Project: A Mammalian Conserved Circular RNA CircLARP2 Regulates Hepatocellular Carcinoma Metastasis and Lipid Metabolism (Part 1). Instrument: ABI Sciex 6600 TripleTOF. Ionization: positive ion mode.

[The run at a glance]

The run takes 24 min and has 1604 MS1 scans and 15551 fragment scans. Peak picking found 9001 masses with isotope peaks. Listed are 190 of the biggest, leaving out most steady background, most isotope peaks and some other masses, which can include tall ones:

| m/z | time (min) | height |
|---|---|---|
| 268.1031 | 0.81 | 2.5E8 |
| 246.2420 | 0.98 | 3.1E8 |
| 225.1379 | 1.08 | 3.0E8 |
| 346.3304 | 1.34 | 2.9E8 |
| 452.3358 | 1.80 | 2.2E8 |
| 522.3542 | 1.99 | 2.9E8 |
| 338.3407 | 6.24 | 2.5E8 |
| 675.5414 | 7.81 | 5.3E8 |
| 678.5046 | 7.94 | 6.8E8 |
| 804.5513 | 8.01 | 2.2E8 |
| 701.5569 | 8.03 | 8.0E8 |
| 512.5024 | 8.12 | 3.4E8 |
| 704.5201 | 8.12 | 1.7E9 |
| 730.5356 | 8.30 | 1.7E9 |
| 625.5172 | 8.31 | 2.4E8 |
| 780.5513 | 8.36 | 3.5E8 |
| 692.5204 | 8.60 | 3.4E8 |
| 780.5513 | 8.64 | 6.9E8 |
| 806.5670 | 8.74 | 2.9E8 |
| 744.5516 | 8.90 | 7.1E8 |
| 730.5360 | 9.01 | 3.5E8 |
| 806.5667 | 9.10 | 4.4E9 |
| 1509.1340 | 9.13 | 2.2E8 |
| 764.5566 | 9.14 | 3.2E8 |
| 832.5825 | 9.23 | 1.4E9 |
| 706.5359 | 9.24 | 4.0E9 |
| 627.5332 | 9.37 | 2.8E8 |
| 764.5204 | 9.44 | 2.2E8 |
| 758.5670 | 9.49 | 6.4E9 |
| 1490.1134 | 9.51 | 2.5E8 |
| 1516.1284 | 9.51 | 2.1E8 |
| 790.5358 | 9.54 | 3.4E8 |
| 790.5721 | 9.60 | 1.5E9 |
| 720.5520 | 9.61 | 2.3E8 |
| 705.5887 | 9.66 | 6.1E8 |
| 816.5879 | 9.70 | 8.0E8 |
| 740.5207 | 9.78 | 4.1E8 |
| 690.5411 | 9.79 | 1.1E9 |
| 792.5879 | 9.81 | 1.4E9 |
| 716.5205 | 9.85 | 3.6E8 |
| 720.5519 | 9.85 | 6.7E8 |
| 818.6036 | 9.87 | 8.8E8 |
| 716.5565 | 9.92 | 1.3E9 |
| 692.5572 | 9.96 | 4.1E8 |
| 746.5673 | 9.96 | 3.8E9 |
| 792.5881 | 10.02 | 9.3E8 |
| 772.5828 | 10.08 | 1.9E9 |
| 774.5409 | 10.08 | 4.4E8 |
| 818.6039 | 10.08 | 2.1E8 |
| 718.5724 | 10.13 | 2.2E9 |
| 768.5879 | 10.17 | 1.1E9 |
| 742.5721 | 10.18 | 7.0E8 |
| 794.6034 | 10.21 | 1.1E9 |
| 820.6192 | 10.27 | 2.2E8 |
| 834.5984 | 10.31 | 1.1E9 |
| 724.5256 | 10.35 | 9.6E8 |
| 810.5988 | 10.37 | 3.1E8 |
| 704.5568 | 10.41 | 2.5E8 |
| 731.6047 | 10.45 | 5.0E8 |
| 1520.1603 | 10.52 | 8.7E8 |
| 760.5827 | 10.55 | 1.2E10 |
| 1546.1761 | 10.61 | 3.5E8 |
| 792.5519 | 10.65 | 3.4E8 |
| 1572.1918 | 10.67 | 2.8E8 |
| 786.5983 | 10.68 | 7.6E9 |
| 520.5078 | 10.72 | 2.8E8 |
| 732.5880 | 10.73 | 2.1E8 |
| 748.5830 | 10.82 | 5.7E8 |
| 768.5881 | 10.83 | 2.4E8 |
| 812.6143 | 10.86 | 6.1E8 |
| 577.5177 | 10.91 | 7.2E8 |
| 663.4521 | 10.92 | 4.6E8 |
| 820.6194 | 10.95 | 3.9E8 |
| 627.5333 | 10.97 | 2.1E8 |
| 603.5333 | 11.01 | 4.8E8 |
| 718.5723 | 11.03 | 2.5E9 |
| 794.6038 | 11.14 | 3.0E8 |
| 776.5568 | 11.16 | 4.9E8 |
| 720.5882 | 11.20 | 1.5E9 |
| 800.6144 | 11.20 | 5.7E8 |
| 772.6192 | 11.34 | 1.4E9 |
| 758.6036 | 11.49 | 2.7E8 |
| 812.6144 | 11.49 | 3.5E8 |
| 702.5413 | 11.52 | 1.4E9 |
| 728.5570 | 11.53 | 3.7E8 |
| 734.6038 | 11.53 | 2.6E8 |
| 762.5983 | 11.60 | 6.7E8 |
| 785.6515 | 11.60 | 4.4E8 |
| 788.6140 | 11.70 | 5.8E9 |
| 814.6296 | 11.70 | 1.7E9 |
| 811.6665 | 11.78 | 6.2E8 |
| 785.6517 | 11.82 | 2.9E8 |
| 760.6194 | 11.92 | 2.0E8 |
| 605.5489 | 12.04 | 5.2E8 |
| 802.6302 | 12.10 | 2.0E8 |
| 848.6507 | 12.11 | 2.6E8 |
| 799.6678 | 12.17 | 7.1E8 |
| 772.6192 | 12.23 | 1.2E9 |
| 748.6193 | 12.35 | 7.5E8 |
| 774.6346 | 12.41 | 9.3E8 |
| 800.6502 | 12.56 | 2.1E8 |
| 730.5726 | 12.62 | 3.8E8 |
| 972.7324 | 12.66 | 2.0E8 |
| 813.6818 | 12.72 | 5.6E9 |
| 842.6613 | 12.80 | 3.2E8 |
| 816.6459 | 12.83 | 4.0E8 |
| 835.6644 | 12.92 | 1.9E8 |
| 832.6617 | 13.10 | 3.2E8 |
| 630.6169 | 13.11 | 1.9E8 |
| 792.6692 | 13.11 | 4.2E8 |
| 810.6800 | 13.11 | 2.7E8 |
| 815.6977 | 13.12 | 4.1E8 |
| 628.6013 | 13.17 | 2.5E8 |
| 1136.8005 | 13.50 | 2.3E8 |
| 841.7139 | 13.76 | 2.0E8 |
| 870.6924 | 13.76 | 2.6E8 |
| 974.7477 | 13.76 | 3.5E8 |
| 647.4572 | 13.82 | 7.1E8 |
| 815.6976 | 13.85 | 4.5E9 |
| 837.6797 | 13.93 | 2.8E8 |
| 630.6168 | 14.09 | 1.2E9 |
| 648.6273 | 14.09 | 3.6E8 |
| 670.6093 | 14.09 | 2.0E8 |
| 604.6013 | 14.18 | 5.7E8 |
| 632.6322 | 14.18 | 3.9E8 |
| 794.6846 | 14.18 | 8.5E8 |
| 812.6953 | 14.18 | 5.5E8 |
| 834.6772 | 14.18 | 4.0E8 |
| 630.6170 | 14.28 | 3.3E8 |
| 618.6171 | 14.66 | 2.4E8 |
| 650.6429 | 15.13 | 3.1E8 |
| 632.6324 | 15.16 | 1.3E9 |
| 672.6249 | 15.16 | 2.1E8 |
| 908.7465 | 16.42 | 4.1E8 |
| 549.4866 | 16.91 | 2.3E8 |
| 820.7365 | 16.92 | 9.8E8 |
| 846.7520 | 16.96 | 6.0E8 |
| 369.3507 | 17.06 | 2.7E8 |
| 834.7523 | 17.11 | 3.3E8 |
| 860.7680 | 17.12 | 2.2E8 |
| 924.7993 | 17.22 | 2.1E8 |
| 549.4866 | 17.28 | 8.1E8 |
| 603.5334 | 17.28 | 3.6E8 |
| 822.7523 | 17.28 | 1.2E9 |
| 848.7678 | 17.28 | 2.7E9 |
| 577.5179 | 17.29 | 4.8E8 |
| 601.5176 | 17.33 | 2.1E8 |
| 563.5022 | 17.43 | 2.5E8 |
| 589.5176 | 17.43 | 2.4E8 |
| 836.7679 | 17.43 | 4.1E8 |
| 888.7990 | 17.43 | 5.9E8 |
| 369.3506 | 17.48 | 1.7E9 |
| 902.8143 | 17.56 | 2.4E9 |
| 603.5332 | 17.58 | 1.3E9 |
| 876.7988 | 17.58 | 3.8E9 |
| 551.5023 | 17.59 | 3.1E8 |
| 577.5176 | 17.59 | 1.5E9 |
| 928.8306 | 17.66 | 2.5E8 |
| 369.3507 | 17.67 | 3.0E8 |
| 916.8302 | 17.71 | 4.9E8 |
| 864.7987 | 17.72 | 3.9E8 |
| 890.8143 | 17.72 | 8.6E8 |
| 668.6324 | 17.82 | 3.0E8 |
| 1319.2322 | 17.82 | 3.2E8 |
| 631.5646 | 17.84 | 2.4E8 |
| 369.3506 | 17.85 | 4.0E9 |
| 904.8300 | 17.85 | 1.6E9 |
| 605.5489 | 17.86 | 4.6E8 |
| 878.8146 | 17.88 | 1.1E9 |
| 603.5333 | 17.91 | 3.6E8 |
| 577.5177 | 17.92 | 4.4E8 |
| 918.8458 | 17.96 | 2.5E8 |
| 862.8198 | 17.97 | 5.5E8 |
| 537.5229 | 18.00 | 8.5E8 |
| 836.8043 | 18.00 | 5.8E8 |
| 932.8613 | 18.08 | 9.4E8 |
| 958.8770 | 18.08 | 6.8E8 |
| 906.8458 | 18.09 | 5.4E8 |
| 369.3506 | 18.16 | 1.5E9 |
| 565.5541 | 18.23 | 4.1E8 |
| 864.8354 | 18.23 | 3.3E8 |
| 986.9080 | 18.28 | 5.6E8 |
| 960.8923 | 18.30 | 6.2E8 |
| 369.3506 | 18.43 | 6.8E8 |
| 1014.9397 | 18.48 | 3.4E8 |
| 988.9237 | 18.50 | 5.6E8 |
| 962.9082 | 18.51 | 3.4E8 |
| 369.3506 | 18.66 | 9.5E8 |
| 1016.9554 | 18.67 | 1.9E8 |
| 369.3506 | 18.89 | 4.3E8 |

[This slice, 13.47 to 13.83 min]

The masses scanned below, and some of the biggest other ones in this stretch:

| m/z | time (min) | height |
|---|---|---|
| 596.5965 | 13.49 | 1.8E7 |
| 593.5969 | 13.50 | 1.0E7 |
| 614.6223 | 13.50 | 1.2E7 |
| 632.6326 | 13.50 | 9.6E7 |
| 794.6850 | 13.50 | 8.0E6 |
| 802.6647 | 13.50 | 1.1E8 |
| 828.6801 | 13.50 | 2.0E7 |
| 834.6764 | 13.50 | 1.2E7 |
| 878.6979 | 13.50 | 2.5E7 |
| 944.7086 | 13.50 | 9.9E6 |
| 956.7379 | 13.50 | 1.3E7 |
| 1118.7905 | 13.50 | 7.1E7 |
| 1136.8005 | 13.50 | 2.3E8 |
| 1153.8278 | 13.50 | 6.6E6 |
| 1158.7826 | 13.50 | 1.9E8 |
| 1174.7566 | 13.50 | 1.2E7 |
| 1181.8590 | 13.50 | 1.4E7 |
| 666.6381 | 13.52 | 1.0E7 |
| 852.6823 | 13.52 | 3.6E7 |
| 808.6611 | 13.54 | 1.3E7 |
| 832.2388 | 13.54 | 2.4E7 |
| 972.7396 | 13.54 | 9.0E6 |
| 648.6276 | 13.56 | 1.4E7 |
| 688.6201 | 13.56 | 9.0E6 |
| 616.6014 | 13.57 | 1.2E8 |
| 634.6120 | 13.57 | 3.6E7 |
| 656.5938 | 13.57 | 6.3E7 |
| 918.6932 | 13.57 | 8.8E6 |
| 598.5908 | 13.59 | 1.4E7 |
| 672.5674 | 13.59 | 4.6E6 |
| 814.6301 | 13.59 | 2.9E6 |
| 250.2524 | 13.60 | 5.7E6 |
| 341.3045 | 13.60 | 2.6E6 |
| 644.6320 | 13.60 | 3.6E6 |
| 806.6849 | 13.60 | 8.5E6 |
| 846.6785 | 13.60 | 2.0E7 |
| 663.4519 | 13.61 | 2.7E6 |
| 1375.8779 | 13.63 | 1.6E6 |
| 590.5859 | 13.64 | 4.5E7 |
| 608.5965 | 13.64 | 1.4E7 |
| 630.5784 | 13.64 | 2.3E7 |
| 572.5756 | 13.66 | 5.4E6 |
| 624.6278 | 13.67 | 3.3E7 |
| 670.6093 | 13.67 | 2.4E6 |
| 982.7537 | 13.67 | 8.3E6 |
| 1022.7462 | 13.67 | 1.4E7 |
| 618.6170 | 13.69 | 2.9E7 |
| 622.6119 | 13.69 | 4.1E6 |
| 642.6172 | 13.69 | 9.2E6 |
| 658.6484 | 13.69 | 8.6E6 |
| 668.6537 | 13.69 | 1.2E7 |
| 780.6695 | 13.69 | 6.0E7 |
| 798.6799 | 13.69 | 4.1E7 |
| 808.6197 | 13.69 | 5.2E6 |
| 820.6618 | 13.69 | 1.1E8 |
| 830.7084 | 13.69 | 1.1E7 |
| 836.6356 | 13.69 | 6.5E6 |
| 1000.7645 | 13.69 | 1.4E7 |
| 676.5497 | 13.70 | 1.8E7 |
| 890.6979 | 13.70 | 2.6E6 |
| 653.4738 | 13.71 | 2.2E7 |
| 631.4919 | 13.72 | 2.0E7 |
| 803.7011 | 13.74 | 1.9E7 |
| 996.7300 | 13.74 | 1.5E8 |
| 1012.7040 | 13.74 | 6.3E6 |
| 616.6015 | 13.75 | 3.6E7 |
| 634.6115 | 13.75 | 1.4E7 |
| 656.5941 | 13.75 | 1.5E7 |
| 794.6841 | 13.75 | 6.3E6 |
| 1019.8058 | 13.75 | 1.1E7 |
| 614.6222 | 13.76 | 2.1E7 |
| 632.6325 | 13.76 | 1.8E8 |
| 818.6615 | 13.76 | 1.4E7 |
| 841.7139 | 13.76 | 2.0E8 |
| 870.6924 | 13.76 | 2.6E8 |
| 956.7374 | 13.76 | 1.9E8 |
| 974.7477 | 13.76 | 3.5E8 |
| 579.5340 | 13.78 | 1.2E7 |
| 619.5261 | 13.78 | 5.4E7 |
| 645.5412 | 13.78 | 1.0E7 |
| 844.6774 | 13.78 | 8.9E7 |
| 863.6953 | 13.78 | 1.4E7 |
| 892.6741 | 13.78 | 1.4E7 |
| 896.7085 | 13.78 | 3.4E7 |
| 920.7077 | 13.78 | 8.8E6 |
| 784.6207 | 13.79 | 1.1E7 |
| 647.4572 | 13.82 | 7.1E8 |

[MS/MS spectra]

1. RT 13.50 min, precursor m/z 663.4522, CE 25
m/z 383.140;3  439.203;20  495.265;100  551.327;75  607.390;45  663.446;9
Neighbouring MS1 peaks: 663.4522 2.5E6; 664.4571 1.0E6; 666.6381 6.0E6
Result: Putatively Tris(2,4-di-tert-butylphenyl)phosphate (C42H63O4P, [M+H]+): CC(C)(C)c1ccc(OP(=O)(Oc2ccc(C(C)(C)C)cc2C(C)(C)C)Oc2ccc(C(C)(C)C)cc2C(C)(C)C)c(C(C)(C)C)c1.
Peak assignments: m/z 439.203 C26H32O4P+ | m/z 495.265 C30H40O4P+ | m/z 551.327 C34H48O4P+ | m/z 607.390 C38H56O4P+ (C4H8 lost)

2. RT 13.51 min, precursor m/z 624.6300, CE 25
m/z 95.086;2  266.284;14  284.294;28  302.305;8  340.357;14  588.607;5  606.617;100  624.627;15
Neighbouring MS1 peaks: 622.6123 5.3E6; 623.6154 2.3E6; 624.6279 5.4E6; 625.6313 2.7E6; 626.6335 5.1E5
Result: Ion formula C40H82NO3+; adduct and structure open.

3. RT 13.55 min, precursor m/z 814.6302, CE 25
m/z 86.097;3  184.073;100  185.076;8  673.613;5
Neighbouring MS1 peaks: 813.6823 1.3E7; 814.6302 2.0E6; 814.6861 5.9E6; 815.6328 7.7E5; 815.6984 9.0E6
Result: Ion formula C46H89NO8P+; adduct and structure open. Likely class: Glycerophospholipids.
Peak assignments: m/z 184.073 C5H15NO4P+ | m/z 673.613 C44H81O4+

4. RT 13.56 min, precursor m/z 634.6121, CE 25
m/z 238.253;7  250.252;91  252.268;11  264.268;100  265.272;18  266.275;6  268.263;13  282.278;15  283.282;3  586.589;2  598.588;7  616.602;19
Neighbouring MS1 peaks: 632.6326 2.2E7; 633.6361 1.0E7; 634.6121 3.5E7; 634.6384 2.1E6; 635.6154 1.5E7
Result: [M+H]+ of Cer 41:2;O2, C41H79NO3 (rule-based lipid annotation).
Peak assignments: m/z 238.253 C16H32N+ | m/z 250.252 C17H32N+ | m/z 252.268 C17H34N+ | m/z 264.268 C18H34N+ | m/z 282.278 C18H36NO+ | m/z 616.602 C41H78NO2+ (H2O lost)

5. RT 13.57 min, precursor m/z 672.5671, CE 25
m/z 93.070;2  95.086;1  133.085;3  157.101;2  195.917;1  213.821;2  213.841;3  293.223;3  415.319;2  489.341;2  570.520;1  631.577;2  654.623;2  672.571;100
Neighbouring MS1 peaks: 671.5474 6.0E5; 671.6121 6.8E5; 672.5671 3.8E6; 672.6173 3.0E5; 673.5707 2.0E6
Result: Elutes with scan 4, and together they fit one molecule, C41H79NO3, as [M+H]+ there and [M+K]+ here. That would make the ion C41H79KNO3+.

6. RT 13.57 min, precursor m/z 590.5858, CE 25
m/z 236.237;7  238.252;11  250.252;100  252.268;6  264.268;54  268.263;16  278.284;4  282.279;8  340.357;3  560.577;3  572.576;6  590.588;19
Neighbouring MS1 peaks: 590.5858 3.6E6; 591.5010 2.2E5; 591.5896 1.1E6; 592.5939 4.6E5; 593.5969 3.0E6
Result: [M+H-H2O]+ of Cer 39:1;O2, C39H77NO3 (rule-based lipid annotation).
Peak assignments: m/z 236.237 C16H30N+ | m/z 238.252 C16H32N+ | m/z 250.252 C17H32N+ | m/z 252.268 C17H34N+ | m/z 264.268 C18H34N+ | m/z 268.263 C17H34NO+ | m/z 278.284 C19H36N+ | m/z 282.279 C18H36NO+ | m/z 572.576 C39H74NO+ (H2O lost) | m/z 590.588 C39H76NO2+ (precursor)

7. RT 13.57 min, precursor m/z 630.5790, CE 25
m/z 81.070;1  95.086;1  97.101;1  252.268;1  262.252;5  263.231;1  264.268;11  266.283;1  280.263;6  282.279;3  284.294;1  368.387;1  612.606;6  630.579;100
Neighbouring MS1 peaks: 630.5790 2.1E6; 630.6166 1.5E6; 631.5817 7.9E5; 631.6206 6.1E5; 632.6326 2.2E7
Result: Lipid Cer 39:1;O2 (C39H77NO3, [M+Na]+); chains and positions are not fixed. Another ion of the same compound would help confirm this.
Peak assignments: m/z 81.070 C6H9+ | m/z 95.086 C7H11+ | m/z 97.101 C7H13+ | m/z 252.268 C17H34N+ | m/z 262.252 C18H32N+ | m/z 264.268 C18H34N+ | m/z 280.263 C18H34NO+ | m/z 282.279 C18H36NO+ | m/z 284.294 C18H38NO+ | m/z 630.579 C39H77NNaO3+ (precursor)

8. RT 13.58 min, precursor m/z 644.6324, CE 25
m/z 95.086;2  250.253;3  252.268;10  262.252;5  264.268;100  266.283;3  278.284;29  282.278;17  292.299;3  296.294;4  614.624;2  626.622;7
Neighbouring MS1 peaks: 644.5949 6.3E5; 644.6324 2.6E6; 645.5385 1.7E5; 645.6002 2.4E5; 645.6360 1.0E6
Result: Lipid: Cer 18:1;O2/25:1 (C43H83NO3, [M+H-H2O]+).
Peak assignments: m/z 252.268 C17H34N+ | m/z 262.252 C18H32N+ | m/z 264.268 C18H34N+ | m/z 278.284 C19H36N+ | m/z 282.278 C18H36NO+ | m/z 296.294 C19H38NO+ | m/z 626.622 C43H80NO+ (H2O lost)

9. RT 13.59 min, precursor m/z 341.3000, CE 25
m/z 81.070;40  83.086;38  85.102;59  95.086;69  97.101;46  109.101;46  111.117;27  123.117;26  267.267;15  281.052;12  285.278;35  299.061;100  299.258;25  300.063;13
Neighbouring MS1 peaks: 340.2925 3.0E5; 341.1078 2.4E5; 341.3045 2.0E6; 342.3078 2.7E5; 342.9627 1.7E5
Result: By mass alone: 123.117 C9H15+, 111.117 C8H15+, 109.101 C8H13+, 97.101 C7H13+, 95.086 C7H11+, 85.102 C6H13+, 83.086 C6H11+, 81.070 C6H9+. No formula scored well. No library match.

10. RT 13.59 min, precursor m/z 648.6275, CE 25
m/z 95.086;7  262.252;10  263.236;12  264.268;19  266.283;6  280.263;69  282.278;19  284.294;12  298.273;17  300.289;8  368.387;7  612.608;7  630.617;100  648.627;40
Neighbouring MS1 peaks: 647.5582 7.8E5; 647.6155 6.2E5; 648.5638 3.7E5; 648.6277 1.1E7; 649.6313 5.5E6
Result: Ion formula C42H82NO3+; adduct and structure open.

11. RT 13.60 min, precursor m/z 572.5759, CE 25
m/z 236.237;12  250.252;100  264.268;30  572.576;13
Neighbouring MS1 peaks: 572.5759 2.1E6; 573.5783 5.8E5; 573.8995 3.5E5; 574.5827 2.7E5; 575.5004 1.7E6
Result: Appears at about the same time as scan 6, and the two masses fit one molecule, C39H77NO3, as [M+H-H2O]+ there and [M+H-2H2O]+ here. Likely the lipid Cer 39:1;O2 (C39H77NO3, [M+H-2H2O]+).
Peak assignments: m/z 236.237 C16H30N+ | m/z 250.252 C17H32N+ | m/z 264.268 C18H34N+ | m/z 572.576 C39H74NO+ (precursor)

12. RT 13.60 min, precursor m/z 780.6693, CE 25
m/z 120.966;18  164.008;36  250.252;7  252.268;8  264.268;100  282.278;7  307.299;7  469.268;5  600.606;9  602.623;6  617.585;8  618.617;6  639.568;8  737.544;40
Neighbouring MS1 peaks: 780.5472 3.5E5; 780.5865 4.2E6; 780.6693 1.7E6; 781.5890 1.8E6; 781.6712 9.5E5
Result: C47H90NO7+; most likely C47H91NO8 as [M+H-H2O]+. No structure assigned.
Peak assignments: m/z 250.252 C17H32N+ | m/z 252.268 C17H34N+ | m/z 264.268 C18H34N+ | m/z 282.278 C18H36NO+ | m/z 602.623 C41H80NO+ | m/z 618.617 C41H80NO2+

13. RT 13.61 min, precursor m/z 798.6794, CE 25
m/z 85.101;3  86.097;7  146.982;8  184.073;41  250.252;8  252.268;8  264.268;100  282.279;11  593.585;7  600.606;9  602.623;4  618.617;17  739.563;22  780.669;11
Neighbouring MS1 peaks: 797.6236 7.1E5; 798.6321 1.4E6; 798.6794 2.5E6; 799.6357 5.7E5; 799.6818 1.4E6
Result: Lipid: HexCer 18:1;O2/23:0 (C47H91NO8, [M+H]+).
Peak assignments: m/z 250.252 C17H32N+ | m/z 252.268 C17H34N+ | m/z 264.268 C18H34N+ | m/z 282.279 C18H36NO+ | m/z 600.606 C41H78NO+ | m/z 618.617 C41H80NO2+

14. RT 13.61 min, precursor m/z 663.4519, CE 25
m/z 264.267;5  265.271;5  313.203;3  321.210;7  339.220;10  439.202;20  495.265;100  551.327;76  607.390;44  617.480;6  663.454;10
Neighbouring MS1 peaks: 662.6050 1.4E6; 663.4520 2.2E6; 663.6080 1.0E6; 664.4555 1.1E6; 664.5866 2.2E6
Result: [M+H]+, C42H63O4P, CC(C)(C)c1ccc(OP(=O)(Oc2ccc(C(C)(C)C)cc2C(C)(C)C)Oc2ccc(C(C)(C)C)cc2C(C)(C)C)c(C(C)(C)C)c1, Tris(2,4-di-tert-butylphenyl)phosphate [level 2].
Peak assignments: m/z 439.202 C26H32O4P+ | m/z 495.265 C30H40O4P+ | m/z 551.327 C34H48O4P+ | m/z 607.390 C38H56O4P+ (C4H8 lost) | m/z 663.454 C42H64O4P+ (precursor)

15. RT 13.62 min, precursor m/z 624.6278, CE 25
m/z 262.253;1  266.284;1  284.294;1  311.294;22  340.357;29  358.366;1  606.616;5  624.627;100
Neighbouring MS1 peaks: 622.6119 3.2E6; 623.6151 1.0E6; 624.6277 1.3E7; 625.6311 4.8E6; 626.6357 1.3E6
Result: C40H82NO3+; most likely C40H81NO3 as [M+H]+. No structure assigned.
Peak assignments: m/z 311.294 C20H39O2+ | m/z 340.357 C22H46NO+ | m/z 624.627 C40H82NO3+ (precursor)

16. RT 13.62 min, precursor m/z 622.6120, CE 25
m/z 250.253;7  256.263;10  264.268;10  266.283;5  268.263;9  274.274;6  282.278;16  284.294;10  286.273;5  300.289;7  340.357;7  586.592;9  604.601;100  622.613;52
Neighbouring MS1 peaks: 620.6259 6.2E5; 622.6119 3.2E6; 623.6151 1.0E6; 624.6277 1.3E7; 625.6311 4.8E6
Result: C40H80NO3+; most likely C40H79NO3 as [M+H]+. No structure assigned.
Peak assignments: m/z 250.253 C17H32N+ | m/z 256.263 C16H34NO+ | m/z 264.268 C18H34N+ | m/z 274.274 C16H36NO2+ | m/z 282.278 C18H36NO+ | m/z 284.294 C18H38NO+ | m/z 300.289 C18H38NO2+ | m/z 340.357 C22H46NO+ | m/z 586.592 C40H76NO+ (2 H2O lost) | m/z 604.601 C40H78NO2+ (H2O lost) | m/z 622.613 C40H80NO3+ (precursor)

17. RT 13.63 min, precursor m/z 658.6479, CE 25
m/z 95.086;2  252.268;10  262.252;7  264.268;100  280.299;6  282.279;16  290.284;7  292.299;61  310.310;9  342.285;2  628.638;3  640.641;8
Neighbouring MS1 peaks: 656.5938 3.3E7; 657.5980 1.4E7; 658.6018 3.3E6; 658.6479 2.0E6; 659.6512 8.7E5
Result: C44H84NO2+; most likely C44H85NO3 as [M+H-H2O]+. No structure assigned.
Peak assignments: m/z 252.268 C17H34N+ | m/z 262.252 C18H32N+ | m/z 264.268 C18H34N+ | m/z 280.299 C19H38N+ | m/z 282.279 C18H36NO+ | m/z 290.284 C20H36N+ | m/z 310.310 C20H40NO+ | m/z 640.641 C44H82NO+ (H2O lost)

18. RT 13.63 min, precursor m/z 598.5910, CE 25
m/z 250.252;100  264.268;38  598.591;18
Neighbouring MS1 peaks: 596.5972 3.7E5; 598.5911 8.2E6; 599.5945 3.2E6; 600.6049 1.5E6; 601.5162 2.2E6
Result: Appears at about the same time as scan 4, and together they fit one molecule, C41H79NO3, as [M+H]+ there and [M+H-2H2O]+ here. The ion is then C41H76NO+.
Peak assignments: m/z 250.252 C17H32N+ | m/z 264.268 C18H34N+ | m/z 598.591 C41H76NO+ (precursor)

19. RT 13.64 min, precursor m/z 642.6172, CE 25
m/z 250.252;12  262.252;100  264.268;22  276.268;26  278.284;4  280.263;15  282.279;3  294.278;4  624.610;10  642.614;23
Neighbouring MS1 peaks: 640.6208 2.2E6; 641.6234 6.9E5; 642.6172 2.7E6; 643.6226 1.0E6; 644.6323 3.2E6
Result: Tentatively the lipid Cer 43:3;O2 (C43H81NO3, [M+H-H2O]+).
Peak assignments: m/z 250.252 C17H32N+ | m/z 262.252 C18H32N+ | m/z 264.268 C18H34N+ | m/z 276.268 C19H34N+ | m/z 278.284 C19H36N+ | m/z 280.263 C18H34NO+ | m/z 624.610 C43H78NO+ (H2O lost) | m/z 642.614 C43H80NO2+ (precursor)

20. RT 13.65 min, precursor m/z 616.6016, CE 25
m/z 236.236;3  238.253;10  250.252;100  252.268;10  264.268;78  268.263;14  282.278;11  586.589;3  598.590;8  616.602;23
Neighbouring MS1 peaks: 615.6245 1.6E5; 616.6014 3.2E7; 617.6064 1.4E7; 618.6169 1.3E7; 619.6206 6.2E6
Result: Appears at about the same time as scan 4, and together they fit one molecule, C41H79NO3, as [M+H]+ there and [M+H-H2O]+ here. Lipid: Cer 41:2;O2 (C41H79NO3, [M+H-H2O]+).
Peak assignments: m/z 238.253 C16H32N+ | m/z 250.252 C17H32N+ | m/z 252.268 C17H34N+ | m/z 264.268 C18H34N+ | m/z 268.263 C17H34NO+ | m/z 282.278 C18H36NO+ | m/z 616.602 C41H78NO2+ (precursor)

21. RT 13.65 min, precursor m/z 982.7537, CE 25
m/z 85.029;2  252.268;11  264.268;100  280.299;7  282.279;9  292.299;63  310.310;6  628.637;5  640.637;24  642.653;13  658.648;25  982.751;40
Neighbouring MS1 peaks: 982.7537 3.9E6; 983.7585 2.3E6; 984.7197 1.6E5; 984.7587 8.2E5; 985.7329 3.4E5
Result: Likely the lipid Hex2Cer 44:2;O2 (C56H105NO13, [M+H-H2O]+).
Peak assignments: m/z 252.268 C17H34N+ | m/z 264.268 C18H34N+ | m/z 282.279 C18H36NO+ | m/z 310.310 C20H40NO+ | m/z 642.653 C44H84NO+ | m/z 658.648 C44H84NO2+ | m/z 982.751 C56H104NO12+ (precursor)

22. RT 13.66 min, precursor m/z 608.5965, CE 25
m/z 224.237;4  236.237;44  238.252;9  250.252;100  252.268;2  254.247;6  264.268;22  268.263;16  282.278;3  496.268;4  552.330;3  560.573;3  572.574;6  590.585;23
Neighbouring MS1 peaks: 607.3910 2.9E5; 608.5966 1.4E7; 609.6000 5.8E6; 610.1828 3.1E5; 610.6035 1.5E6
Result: Elutes with scan 6, and the two masses fit one molecule, C39H77NO3, as [M+H-H2O]+ there and [M+H]+ here. That would make the ion C39H78NO3+.
Peak assignments: m/z 224.237 C15H30N+ | m/z 236.237 C16H30N+ | m/z 238.252 C16H32N+ | m/z 250.252 C17H32N+ | m/z 254.247 C16H32NO+ | m/z 264.268 C18H34N+ | m/z 268.263 C17H34NO+

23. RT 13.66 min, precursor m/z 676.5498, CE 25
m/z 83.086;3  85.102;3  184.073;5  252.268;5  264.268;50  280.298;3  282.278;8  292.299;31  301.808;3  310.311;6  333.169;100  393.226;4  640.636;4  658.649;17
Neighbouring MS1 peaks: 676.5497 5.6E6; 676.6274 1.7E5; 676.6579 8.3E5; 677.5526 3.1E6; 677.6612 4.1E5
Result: Ion formula C41H74NO6+; adduct and structure open. Likely class: Benzene and substituted derivatives.
Peak assignments: m/z 252.268 C17H34N+ | m/z 264.268 C18H34N+ | m/z 292.299 C20H38N+ | m/z 310.311 C20H40NO+ | m/z 333.169 C19H25O5+

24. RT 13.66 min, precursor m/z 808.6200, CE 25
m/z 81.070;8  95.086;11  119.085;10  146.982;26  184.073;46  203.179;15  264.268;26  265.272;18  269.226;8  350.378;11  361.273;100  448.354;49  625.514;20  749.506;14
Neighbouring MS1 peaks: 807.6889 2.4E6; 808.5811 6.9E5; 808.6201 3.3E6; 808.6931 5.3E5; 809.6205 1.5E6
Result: Likely the lipid PE O-42:5 (C47H86NO7P, [M+H]+).
Peak assignments: m/z 81.070 C6H9+ | m/z 95.086 C7H11+ | m/z 119.085 C9H11+ | m/z 184.073 C5H15NO4P+ | m/z 203.179 C15H23+ | m/z 264.268 C18H34N+ | m/z 269.226 C20H29+ | m/z 350.378 C24H48N+ | m/z 361.273 C23H37O3+ | m/z 448.354 C24H51NO4P+

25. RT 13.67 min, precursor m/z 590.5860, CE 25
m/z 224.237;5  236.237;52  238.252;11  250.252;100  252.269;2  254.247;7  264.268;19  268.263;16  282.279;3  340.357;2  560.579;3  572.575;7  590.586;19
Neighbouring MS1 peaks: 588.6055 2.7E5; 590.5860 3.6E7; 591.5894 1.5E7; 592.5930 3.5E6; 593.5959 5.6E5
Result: Ion formula C39H76NO2+; adduct and structure open.
Peak assignments: m/z 224.237 C15H30N+ | m/z 236.237 C16H30N+ | m/z 238.252 C16H32N+ | m/z 250.252 C17H32N+ | m/z 254.247 C16H32NO+ | m/z 264.268 C18H34N+ | m/z 268.263 C17H34NO+ | m/z 590.586 C39H76NO2+ (precursor)

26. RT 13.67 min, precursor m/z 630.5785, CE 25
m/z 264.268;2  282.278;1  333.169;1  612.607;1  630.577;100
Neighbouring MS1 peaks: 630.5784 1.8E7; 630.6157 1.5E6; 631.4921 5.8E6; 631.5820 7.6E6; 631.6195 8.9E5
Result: Ion formula C39H77NNaO3+; adduct and structure open. Another ion of the same compound would help confirm this.

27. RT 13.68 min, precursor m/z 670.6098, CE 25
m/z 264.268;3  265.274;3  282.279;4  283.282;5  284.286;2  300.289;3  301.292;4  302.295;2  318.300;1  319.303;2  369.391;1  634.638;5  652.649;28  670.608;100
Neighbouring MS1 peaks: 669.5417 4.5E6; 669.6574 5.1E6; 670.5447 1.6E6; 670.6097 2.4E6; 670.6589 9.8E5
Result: Ion formula C42H81NNaO3+; adduct and structure open. Another ion of the same compound would help confirm this. The spectrum may be mixed.

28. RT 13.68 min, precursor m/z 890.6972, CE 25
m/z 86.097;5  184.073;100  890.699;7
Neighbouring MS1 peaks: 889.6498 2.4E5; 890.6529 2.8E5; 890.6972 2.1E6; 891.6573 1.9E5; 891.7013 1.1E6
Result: Tentative composition C53H97NO7P+.
Peak assignments: m/z 86.097 C5H12N+ | m/z 184.073 C5H15NO4P+ | m/z 890.699 C53H97NO7P+ (precursor)

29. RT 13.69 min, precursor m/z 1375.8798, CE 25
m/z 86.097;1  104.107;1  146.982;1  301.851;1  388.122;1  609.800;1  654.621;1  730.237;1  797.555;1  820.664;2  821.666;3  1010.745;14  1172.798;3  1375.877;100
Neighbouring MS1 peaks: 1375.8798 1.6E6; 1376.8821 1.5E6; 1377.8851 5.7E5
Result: By mass alone: 104.107 C5H14NO+, 86.097 C5H12N+. No formula scored well. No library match.

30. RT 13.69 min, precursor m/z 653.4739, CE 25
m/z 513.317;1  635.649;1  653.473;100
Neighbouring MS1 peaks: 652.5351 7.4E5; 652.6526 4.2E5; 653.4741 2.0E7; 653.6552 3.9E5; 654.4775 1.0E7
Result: Ion formula C39H66NaO6+; adduct and structure open. Another ion of the same compound would help confirm this.

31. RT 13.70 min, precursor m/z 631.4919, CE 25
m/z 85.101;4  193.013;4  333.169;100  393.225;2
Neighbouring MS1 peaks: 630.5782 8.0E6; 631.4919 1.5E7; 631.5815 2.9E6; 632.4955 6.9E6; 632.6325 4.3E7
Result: Ion formula C39H67O6+; adduct and structure open.

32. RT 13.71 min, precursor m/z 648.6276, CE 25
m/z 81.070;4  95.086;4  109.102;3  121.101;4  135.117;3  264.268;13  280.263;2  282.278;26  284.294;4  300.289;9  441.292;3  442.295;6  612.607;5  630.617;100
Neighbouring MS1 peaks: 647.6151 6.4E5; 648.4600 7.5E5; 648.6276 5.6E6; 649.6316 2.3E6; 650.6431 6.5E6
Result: Tentatively the lipid Cer 42:2;O2 (C42H81NO3, [M+H]+).
Peak assignments: m/z 95.086 C7H11+ | m/z 264.268 C18H34N+ | m/z 282.278 C18H36NO+ | m/z 300.289 C18H38NO2+ | m/z 612.607 C42H78NO+ (2 H2O lost) | m/z 630.617 C42H80NO2+ (H2O lost)

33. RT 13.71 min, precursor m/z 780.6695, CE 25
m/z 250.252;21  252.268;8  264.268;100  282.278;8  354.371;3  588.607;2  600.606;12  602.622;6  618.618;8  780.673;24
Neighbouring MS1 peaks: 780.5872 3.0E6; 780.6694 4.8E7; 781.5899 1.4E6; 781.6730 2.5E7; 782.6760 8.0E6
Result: Ion formula C47H90NO7+; adduct and structure open.
Peak assignments: m/z 250.252 C17H32N+ | m/z 252.268 C17H34N+ | m/z 264.268 C18H34N+ | m/z 282.278 C18H36NO+ | m/z 618.618 C41H80NO2+ | m/z 780.673 C47H90NO7+ (precursor)

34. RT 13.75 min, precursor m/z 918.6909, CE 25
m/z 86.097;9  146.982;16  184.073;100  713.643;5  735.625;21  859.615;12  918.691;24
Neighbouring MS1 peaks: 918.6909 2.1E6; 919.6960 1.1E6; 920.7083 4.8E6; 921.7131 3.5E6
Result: C54H97NO8P+; most likely C54H96NO8P as [M+H]+. No structure assigned. This scan alone may not settle the call.
Peak assignments: m/z 86.097 C5H12N+ | m/z 184.073 C5H15NO4P+ | m/z 713.643 C47H85O4+ | m/z 735.625 C42H88O7P+ | m/z 918.691 C54H97NO8P+ (precursor)

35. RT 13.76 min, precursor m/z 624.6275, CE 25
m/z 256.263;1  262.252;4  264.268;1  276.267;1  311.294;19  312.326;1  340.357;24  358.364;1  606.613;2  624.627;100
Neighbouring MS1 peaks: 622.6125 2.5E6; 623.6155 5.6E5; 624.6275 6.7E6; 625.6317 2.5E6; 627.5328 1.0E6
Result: C40H82NO3+; most likely C40H81NO3 as [M+H]+. No structure assigned.
Peak assignments: m/z 262.252 C18H32N+ | m/z 340.357 C22H46NO+ | m/z 624.627 C40H82NO3+ (precursor)

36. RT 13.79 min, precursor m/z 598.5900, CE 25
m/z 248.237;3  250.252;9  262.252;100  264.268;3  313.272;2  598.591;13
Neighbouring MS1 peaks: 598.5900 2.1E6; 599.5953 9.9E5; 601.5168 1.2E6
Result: This mass peaks at the same time as that of scan 4, and the two masses fit one molecule, C41H79NO3, as [M+H]+ there and [M+H-2H2O]+ here. So this ion is probably C41H76NO+.
Peak assignments: m/z 250.252 C17H32N+ | m/z 262.252 C18H32N+ | m/z 598.591 C41H76NO+ (precursor)

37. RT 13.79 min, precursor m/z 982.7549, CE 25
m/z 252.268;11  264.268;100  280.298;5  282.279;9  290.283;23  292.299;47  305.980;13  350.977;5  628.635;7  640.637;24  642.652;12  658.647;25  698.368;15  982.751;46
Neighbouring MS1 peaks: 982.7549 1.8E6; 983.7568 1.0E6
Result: Likely the lipid Hex2Cer 44:2;O2 (C56H105NO13, [M+H-H2O]+).
Peak assignments: m/z 252.268 C17H34N+ | m/z 264.268 C18H34N+ | m/z 282.279 C18H36NO+ | m/z 292.299 C20H38N+ | m/z 982.751 C56H104NO12+ (precursor)

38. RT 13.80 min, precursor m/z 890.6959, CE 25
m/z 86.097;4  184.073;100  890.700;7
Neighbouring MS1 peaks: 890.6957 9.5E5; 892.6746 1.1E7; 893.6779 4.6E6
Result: Tentative composition C53H97NO7P+.
Peak assignments: m/z 184.073 C5H15NO4P+ | m/z 890.700 C53H97NO7P+ (precursor)

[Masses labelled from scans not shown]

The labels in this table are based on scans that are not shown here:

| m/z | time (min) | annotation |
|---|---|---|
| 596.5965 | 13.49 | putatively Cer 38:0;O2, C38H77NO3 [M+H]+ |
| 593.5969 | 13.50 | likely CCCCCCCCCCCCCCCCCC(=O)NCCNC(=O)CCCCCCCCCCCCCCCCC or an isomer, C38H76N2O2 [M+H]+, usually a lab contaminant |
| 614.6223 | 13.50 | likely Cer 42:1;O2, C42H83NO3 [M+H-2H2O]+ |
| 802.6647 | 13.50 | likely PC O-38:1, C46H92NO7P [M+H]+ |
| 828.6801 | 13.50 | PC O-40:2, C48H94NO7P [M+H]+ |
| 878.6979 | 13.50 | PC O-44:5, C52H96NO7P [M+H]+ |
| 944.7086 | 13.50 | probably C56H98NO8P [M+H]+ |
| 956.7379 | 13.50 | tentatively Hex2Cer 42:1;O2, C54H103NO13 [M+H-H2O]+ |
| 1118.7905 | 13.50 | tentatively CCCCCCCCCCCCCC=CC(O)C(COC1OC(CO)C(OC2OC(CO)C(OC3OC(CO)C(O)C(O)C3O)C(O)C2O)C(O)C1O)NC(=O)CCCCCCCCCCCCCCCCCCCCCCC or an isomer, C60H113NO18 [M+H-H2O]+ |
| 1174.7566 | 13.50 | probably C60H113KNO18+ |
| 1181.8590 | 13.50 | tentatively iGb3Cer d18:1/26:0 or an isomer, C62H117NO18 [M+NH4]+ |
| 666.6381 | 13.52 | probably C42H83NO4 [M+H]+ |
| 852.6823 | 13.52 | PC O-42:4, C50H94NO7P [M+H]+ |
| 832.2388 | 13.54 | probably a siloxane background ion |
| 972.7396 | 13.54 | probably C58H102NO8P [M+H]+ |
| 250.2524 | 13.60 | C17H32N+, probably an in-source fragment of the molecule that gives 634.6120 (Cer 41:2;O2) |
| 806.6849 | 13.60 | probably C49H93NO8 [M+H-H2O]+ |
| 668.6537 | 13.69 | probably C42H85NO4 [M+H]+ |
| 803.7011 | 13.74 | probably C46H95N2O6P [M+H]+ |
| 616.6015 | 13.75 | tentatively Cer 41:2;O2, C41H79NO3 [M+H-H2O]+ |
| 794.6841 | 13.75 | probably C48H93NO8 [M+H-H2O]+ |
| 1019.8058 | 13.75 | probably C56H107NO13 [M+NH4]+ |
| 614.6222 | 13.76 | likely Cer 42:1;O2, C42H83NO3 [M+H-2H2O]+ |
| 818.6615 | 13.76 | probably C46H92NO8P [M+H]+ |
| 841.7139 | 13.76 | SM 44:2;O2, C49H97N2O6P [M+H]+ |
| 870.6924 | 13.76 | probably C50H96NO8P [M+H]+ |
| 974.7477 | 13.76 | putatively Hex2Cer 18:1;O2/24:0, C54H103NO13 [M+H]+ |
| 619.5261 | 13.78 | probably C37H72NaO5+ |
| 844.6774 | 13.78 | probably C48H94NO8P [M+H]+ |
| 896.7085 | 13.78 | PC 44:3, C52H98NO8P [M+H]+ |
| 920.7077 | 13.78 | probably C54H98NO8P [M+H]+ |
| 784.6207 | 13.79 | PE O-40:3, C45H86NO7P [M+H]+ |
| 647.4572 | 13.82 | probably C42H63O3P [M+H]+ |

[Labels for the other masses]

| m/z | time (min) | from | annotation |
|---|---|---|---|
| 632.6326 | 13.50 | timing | probably [M+H-H2O]+ of the molecule that gives 614.6223 (likely Cer 42:1;O2) |
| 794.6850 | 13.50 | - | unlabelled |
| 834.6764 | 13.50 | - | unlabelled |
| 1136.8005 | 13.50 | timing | probably [M+H]+ of the molecule that gives 1118.7905 (C60H113NO18) |
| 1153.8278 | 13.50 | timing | probably [M+NH4]+ of the molecule that gives 1118.7905 (C60H113NO18) |
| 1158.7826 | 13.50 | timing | probably [M+Na]+ of the molecule that gives 1118.7905 (C60H113NO18) |
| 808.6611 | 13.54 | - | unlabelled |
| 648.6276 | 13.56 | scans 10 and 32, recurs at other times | tentatively Cer 42:2;O2, C42H81NO3 [M+H]+ (perhaps background, or a peak's tail) |
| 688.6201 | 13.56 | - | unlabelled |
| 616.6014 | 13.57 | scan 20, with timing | probably [M+H-H2O]+ of the molecule that gives 634.6120 (Cer 41:2;O2) |
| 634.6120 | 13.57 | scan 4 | Cer 41:2;O2, C41H79NO3 [M+H]+ |
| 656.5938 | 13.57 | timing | probably [M+Na]+ of the molecule that gives 634.6120 (Cer 41:2;O2) |
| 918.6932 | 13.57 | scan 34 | probably C54H96NO8P [M+H]+ |
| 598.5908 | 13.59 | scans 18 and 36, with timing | probably [M+H-2H2O]+ of the molecule that gives 634.6120 (Cer 41:2;O2) |
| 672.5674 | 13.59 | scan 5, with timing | probably [M+K]+ of the molecule that gives 634.6120 (Cer 41:2;O2) |
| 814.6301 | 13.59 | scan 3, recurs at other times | C46H89NO8P+ (perhaps background, or a peak's tail) |
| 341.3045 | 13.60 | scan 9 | unlabelled |
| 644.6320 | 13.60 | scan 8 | Cer 18:1;O2/25:1, C43H83NO3 [M+H-H2O]+ |
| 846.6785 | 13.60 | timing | probably [M+Na]+ of the molecule that gives 806.6849 (C49H93NO8) |
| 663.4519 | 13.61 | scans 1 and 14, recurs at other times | putatively Tris(2,4-di-tert-butylphenyl)phosphate, C42H63O4P [M+H]+, usually a lab contaminant (perhaps background, or a peak's tail) |
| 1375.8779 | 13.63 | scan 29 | unlabelled |
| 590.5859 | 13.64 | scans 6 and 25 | Cer 39:1;O2, C39H77NO3 [M+H-H2O]+ |
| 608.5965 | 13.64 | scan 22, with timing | probably [M+H]+ of the molecule that gives 630.5784 (likely Cer 39:1;O2) |
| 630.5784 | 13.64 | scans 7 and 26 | likely Cer 39:1;O2, C39H77NO3 [M+Na]+ |
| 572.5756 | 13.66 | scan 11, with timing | probably [M+H-2H2O]+ of the molecule that gives 590.5859 (Cer 39:1;O2) |
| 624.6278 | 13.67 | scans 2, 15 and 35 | probably C40H81NO3 [M+H]+ |
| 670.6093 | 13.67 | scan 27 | probably C42H81NNaO3+ (the spectrum may be mixed) |
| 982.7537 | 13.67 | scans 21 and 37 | likely Hex2Cer 44:2;O2, C56H105NO13 [M+H-H2O]+ |
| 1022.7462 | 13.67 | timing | probably [M+Na]+ of the molecule that gives 982.7537 (likely Hex2Cer 44:2;O2) |
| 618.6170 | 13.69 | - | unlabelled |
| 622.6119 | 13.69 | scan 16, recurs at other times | probably C40H79NO3 [M+H]+ (perhaps background, or a peak's tail) |
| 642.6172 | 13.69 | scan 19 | tentatively Cer 43:3;O2, C43H81NO3 [M+H-H2O]+ |
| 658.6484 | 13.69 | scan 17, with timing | C44H84NO2+, probably an in-source fragment of the molecule that gives 982.7537 (likely Hex2Cer 44:2;O2) |
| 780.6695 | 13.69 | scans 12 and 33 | probably C47H91NO8 [M+H-H2O]+ |
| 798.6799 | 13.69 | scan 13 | HexCer 18:1;O2/23:0, C47H91NO8 [M+H]+ |
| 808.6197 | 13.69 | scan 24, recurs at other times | likely PE O-42:5, C47H86NO7P [M+H]+ (perhaps background, or a peak's tail) |
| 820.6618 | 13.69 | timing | probably [M+Na]+ of the molecule that gives 798.6799 (HexCer 18:1;O2/23:0) |
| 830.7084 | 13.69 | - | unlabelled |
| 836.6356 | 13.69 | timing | probably [M+K]+ of the molecule that gives 798.6799 (HexCer 18:1;O2/23:0) |
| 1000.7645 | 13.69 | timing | probably [M+H]+ of the molecule that gives 982.7537 (likely Hex2Cer 44:2;O2) |
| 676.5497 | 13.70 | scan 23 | C41H74NO6+ |
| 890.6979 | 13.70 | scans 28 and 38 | tentatively C53H97NO7P+ |
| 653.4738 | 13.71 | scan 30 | probably C39H66NaO6+ |
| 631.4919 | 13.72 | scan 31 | probably C39H67O6+ |
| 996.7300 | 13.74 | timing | probably [M+Na]+ of the molecule that gives 974.7477 (putatively Hex2Cer 18:1;O2/24:0) |
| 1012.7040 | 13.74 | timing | probably [M+K]+ of the molecule that gives 974.7477 (putatively Hex2Cer 18:1;O2/24:0) |
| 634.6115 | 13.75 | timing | probably [M+H]+ of the molecule that gives 616.6015 (tentatively Cer 41:2;O2) |
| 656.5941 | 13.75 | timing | probably [M+Na]+ of the molecule that gives 616.6015 (tentatively Cer 41:2;O2) |
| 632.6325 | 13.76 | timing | probably [M+H-H2O]+ of the molecule that gives 614.6222 (likely Cer 42:1;O2) |
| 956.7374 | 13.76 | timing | probably [M+H-H2O]+ of the molecule that gives 974.7477 (putatively Hex2Cer 18:1;O2/24:0) |
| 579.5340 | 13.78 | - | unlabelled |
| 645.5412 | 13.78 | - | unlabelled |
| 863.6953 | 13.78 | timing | probably [M+Na]+ of the molecule that gives 841.7139 (SM 44:2;O2) |
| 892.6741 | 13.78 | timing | probably [M+Na]+ of the molecule that gives 870.6924 (C50H96NO8P) |

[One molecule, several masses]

- At 13.50 min, 2 masses probably come from one molecule, likely Cer 42:1;O2 (C42H83NO3): 614.6223 [M+H-2H2O]+ and 632.6326 [M+H-H2O]+.
- At 13.50 min, 4 masses probably come from one molecule, tentatively CCCCCCCCCCCCCC=CC(O)C(COC1OC(CO)C(OC2OC(CO)C(OC3OC(CO)C(O)C(O)C3O)C(O)C2O)C(O)C1O)NC(=O)CCCCCCCCCCCCCCCCCCCCCCC or an isomer (C60H113NO18): 1118.7905 [M+H-H2O]+, 1136.8005 [M+H]+, 1158.7826 [M+Na]+ and 1153.8278 [M+NH4]+.
- At 13.57 min, 6 masses probably come from one molecule, Cer 41:2;O2 (C41H79NO3): 634.6120 [M+H]+, 656.5938 [M+Na]+, 672.5674 [M+K]+, 616.6014 [M+H-H2O]+, 598.5908 [M+H-2H2O]+ and 250.2524 fragment.
- At 13.60 min, 2 masses probably come from one molecule, C49H93NO8: 806.6849 [M+H-H2O]+ and 846.6785 [M+Na]+.
- At 13.64 min, 2 masses probably come from one molecule, likely Cer 39:1;O2 (C39H77NO3): 630.5784 [M+Na]+ and 608.5965 [M+H]+.
- At 13.64 min, 2 masses probably come from one molecule, Cer 39:1;O2 (C39H77NO3): 590.5859 [M+H-H2O]+ and 572.5756 [M+H-2H2O]+.
- At 13.67 min, 4 masses probably come from one molecule, likely Hex2Cer 44:2;O2 (C56H105NO13): 982.7537 [M+H-H2O]+, 1000.7645 [M+H]+, 1022.7462 [M+Na]+ and 658.6484 fragment.
- At 13.69 min, 3 masses probably come from one molecule, HexCer 18:1;O2/23:0 (C47H91NO8): 798.6799 [M+H]+, 820.6618 [M+Na]+ and 836.6356 [M+K]+.
- At 13.75 min, 3 masses probably come from one molecule, tentatively Cer 41:2;O2 (C41H79NO3): 616.6015 [M+H-H2O]+, 634.6115 [M+H]+ and 656.5941 [M+Na]+.
- At 13.76 min, 4 masses probably come from one molecule, putatively Hex2Cer 18:1;O2/24:0 (C54H103NO13): 974.7477 [M+H]+, 996.7300 [M+Na]+, 1012.7040 [M+K]+ and 956.7374 [M+H-H2O]+.
- At 13.76 min, 2 masses probably come from one molecule, SM 44:2;O2 (C49H97N2O6P): 841.7139 [M+H]+ and 863.6953 [M+Na]+.
- At 13.76 min, 2 masses probably come from one molecule, likely Cer 42:1;O2 (C42H83NO3): 614.6222 [M+H-2H2O]+ and 632.6325 [M+H-H2O]+.
- At 13.76 min, 2 masses probably come from one molecule, C50H96NO8P: 870.6924 [M+H]+ and 892.6741 [M+Na]+.